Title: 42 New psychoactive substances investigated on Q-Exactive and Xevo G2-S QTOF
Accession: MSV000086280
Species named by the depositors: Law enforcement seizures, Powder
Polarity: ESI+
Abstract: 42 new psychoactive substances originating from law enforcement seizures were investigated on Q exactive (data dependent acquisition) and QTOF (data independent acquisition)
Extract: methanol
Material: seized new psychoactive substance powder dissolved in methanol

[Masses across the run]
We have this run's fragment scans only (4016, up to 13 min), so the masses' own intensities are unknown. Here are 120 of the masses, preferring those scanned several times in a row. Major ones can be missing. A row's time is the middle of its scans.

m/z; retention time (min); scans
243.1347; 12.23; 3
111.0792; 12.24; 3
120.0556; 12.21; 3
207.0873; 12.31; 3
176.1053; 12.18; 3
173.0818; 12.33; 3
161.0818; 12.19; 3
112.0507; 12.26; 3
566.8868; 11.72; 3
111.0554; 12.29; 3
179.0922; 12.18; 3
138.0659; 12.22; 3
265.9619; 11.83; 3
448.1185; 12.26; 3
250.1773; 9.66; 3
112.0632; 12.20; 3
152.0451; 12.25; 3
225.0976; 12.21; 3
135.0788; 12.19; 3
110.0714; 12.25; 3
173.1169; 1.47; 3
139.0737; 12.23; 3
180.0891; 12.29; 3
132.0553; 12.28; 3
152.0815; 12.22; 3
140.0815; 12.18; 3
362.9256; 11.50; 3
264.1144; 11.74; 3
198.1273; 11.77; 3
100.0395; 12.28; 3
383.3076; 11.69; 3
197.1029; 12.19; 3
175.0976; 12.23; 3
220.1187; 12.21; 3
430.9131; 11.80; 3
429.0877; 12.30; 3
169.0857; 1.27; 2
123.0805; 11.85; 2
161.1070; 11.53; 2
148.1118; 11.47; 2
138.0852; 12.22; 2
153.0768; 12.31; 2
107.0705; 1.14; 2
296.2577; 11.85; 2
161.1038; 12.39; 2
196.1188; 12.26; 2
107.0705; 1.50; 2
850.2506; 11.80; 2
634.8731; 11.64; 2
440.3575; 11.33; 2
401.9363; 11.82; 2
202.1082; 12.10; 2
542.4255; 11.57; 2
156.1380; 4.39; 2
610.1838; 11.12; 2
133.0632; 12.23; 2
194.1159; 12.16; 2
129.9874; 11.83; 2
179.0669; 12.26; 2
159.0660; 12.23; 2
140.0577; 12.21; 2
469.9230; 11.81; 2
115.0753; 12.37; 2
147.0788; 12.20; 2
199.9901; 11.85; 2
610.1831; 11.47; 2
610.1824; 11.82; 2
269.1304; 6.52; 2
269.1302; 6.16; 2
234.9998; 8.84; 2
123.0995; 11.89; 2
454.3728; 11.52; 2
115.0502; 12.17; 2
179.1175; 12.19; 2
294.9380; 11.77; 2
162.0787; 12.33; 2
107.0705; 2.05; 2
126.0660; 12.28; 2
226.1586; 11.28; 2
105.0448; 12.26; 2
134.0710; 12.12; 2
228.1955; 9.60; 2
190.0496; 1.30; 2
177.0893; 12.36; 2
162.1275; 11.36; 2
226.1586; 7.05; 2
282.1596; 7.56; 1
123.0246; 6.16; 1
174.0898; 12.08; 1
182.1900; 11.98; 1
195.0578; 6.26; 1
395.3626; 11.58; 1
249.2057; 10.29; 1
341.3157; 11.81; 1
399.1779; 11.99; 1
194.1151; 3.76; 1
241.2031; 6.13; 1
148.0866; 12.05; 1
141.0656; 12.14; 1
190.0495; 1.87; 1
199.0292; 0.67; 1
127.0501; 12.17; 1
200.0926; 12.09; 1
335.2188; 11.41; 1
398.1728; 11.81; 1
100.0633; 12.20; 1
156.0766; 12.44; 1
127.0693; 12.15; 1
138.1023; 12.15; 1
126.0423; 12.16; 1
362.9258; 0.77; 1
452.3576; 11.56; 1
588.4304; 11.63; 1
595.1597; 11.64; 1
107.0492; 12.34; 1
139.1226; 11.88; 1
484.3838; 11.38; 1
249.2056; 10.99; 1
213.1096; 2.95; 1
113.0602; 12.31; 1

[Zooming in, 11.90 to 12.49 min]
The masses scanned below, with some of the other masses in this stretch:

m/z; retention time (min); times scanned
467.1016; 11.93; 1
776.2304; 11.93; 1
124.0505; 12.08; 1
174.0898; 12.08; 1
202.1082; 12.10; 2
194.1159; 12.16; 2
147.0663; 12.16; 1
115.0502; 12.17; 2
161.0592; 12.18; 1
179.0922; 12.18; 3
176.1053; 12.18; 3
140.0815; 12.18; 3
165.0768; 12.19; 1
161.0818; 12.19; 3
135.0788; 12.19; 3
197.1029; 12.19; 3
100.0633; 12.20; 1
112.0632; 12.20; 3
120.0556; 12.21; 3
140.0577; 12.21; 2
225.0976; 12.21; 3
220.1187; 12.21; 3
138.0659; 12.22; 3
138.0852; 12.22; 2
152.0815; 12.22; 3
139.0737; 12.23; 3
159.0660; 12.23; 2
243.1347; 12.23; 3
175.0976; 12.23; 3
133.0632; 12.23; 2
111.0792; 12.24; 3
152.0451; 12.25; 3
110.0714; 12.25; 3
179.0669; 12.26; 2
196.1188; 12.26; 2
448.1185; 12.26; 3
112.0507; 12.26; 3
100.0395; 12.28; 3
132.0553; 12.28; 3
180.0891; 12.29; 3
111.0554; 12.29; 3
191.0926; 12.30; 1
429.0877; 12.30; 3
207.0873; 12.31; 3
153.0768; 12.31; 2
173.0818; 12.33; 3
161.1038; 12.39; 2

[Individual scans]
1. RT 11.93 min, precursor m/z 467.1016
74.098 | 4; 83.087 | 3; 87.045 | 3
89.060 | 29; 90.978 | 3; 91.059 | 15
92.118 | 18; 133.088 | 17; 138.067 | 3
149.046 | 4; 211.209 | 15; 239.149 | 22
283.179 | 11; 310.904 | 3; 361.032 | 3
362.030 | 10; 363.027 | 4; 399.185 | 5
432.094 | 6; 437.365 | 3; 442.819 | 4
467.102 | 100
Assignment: Small ions: 89.060 C4H9O2+, 87.045 C4H7O2+, 83.087 C6H11+, 74.098 C4H12N+. Possible markers: 89.060 (polyethylene glycol unit).

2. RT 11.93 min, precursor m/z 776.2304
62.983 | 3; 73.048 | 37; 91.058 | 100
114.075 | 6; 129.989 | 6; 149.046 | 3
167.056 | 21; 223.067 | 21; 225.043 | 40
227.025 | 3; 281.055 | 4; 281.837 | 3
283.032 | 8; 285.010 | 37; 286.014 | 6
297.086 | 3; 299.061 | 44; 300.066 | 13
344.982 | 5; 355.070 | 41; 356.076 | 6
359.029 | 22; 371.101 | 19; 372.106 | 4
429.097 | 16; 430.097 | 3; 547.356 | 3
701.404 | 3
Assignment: Likely siloxane background ion.

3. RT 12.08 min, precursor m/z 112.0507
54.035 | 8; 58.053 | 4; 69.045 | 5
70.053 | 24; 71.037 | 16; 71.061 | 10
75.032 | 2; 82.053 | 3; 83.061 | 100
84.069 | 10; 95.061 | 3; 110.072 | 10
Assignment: C4H6N3O+; most likely C4H5N3O as [M+H]+. No structure assigned. Much of the strong signal is not assigned to this ion.

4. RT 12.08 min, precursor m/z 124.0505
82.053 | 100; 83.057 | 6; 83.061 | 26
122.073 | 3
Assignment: C5H6N3O+; most likely C5H5N3O as [M+H]+. No structure assigned.
Chance of each structure for C5H5N3O [M+H]+: Pyrazinamide, NC(=O)c1cnccn1, p=0.16 | 5-(isocyanatomethyl)-1H-imidazole, O=C=NCc1cnc[nH]1, p=0.03 | none of these, p=0.81

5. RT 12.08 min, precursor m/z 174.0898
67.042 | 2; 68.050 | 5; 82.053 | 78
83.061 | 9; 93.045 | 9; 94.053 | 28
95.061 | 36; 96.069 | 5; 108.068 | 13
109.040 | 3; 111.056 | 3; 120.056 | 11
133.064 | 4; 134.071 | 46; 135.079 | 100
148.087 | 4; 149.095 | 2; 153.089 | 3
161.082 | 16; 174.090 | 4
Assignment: Small ions: 95.061 C5H7N2+, 83.061 C4H7N2+, 68.050 C4H6N+.

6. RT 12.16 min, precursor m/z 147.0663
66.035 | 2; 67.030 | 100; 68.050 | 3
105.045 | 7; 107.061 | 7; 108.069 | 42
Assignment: Composition C7H7N4+; not identified further.
Peak formulas, by exact mass: 67.030 = C3H3N2+ loss of C4H4N2 | 105.045 = C6H5N2+ loss of CH2N2 | 107.061 = C6H7N2+ loss of CN2

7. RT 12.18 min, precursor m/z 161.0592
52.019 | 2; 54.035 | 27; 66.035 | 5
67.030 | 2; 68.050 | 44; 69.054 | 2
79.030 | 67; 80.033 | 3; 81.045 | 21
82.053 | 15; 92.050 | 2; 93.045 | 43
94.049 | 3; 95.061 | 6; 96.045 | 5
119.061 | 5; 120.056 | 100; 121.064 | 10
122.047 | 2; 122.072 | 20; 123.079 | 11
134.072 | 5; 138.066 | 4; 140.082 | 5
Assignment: Small ions: 95.061 C5H7N2+, 81.045 C4H5N2+, 68.050 C4H6N+, 54.035 C3H4N+.

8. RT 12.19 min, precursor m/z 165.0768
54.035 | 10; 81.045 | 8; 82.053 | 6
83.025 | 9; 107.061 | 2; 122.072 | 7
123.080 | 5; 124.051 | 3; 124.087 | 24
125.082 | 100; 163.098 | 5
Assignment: Ion formula probably C7H9N4O+. Another ion of the same compound would help confirm this.
Peak formulas, by exact mass: 54.035 = C3H4N+ | 81.045 = C4H5N2+ loss of C3H4N2O | 83.025 = C3H3N2O+ loss of C4H6N2 | 122.072 = C6H8N3+ loss of HNCO

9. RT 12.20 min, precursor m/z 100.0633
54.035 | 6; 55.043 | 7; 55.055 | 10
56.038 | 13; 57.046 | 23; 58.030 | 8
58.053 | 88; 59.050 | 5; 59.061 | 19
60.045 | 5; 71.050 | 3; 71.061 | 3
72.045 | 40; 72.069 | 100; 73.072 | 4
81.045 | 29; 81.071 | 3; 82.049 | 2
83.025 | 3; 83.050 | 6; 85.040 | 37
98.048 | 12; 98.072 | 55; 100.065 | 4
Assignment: Neutral losses: CO to 72.069, C2H2O to 58.053. Small ions: 85.040 C3H5N2O+, 72.045 C3H6NO+, 59.061 C2H7N2+, 58.030 C2H4NO+, 57.046 C2H5N2+, 55.055 C4H7+, 54.035 C3H4N+.

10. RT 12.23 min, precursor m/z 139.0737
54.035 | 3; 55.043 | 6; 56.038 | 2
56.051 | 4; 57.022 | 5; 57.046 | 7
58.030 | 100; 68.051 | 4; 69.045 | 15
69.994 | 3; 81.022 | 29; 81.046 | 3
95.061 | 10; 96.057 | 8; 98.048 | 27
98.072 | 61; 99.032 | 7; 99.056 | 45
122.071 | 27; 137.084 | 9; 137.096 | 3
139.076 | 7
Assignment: Small ions: 99.056 C4H7N2O+, 95.061 C5H7N2+, 69.045 C3H5N2+.

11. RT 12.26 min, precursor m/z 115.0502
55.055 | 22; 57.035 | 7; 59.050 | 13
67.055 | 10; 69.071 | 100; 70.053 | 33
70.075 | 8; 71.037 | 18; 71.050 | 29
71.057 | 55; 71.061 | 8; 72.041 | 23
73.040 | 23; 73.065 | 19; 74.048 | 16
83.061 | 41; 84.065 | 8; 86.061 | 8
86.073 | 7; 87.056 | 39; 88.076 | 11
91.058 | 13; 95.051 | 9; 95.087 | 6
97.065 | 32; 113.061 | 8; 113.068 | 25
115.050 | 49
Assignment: C4H7N2O2+; most likely C4H6N2O2 as [M+H]+. No structure assigned.

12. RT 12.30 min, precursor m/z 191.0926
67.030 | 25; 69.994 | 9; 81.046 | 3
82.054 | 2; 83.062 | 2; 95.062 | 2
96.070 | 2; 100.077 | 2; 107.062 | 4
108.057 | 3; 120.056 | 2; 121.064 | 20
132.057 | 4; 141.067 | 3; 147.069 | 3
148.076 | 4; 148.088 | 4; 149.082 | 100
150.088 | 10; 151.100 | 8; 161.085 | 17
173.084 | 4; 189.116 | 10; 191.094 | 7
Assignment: C9H11N4O+; most likely C9H10N4O as [M+H]+. No structure assigned.
Peak formulas, by exact mass: 67.030 = C3H3N2+ | 107.062 = C6H7N2+ loss of C3H4N2O | 148.088 = C8H10N3+ loss of HNCO | 149.082 = C7H9N4+ loss of C2H2O | 191.094 = precursor

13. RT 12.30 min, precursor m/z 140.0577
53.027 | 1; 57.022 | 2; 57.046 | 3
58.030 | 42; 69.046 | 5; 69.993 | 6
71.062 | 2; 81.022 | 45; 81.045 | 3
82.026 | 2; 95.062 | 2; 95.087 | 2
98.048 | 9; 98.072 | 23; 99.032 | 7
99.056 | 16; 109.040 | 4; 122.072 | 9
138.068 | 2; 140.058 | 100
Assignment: Neutral losses: C2H2O to 98.048. Small ions: 99.056 C4H7N2O+, 81.045 C4H5N2+, 69.046 C3H5N2+, 57.046 C2H5N2+.

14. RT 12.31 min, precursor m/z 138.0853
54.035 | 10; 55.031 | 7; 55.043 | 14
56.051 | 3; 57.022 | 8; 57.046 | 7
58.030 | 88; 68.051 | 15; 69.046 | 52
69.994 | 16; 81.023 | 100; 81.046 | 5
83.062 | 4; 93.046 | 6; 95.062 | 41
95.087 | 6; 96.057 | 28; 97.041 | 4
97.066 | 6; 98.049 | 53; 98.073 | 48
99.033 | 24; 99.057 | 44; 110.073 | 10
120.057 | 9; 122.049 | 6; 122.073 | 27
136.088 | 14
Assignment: Unknown.

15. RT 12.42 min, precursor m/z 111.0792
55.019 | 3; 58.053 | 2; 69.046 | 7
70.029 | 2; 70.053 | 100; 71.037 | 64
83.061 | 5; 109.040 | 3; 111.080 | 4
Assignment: Small ions: 83.061 C4H7N2+, 69.046 C3H5N2+.

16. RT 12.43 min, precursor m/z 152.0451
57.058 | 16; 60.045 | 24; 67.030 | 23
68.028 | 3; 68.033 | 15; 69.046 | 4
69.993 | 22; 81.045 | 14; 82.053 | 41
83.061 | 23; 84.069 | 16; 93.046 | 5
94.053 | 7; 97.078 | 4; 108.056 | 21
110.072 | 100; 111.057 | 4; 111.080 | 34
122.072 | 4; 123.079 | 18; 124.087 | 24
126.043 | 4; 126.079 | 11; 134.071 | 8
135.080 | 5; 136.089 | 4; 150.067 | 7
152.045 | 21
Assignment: Ion formula probably C6H6N3O2+. This spectrum alone may not be enough to confirm it. Much of the strong signal is not assigned to this ion.

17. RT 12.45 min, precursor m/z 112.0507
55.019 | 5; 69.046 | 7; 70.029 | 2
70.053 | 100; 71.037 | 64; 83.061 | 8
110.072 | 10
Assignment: Ion formula probably C4H6N3O+. This spectrum alone may not be enough to confirm it.
Peak formulas, by exact mass: 55.019 = C3H3O+ loss of CH3N3 | 69.046 = C3H5N2+ loss of HNCO

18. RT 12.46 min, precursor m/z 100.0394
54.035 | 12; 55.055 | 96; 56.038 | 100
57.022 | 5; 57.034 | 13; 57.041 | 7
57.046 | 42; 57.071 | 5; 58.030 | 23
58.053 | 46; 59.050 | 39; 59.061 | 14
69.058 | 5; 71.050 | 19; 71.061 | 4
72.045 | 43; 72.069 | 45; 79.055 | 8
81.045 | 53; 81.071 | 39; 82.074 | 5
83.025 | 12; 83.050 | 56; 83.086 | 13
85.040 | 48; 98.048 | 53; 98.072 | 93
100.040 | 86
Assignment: Neutral losses: CO to 72.045, C2H2O to 58.030, HNCO to 57.034, CH2O2 to 54.035. Small ions: 72.045 C3H6NO+, 58.030 C2H4NO+, 57.034 C3H5O+, 54.035 C3H4N+.

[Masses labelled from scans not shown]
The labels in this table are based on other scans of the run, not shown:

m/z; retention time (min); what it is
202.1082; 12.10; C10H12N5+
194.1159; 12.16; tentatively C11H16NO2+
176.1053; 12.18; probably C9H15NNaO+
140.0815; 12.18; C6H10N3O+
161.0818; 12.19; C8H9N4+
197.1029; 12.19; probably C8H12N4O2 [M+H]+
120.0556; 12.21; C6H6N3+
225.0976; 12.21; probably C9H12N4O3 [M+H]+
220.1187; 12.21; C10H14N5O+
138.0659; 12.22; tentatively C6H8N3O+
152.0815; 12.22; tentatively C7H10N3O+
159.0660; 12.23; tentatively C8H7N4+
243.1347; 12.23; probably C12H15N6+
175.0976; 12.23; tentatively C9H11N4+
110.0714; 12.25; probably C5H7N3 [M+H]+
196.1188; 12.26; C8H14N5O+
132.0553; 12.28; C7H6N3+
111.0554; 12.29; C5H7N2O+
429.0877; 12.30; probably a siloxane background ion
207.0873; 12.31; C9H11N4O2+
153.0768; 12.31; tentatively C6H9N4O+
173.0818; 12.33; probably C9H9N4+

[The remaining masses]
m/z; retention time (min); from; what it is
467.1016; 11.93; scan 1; no label
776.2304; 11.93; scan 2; probably a siloxane background ion
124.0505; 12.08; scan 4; probably C5H5N3O [M+H]+
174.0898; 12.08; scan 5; no label
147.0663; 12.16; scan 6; C7H7N4+
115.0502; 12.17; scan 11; probably C4H6N2O2 [M+H]+
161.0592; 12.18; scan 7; no label
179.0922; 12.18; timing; probably [M+H-H2O]+ of the molecule that gives 197.1029 (C8H12N4O2)
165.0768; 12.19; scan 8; tentatively C7H9N4O+
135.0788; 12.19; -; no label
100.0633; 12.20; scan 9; no label
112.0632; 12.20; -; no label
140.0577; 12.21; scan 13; no label
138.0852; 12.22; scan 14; no label
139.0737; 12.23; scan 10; no label
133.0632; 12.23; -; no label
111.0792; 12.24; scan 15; no label
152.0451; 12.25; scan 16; tentatively C6H6N3O2+ (the spectrum may be mixed)
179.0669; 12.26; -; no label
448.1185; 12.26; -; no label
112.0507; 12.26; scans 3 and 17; probably C4H5N3O [M+H]+ (the spectrum may be mixed)
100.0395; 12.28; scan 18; no label
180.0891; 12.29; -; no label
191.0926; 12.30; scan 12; probably C9H10N4O [M+H]+
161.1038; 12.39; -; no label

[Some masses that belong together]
- At 12.19 min, 2 masses probably come from one molecule, C8H12N4O2: 197.1029 [M+H]+ and 179.0922 [M+H-H2O]+.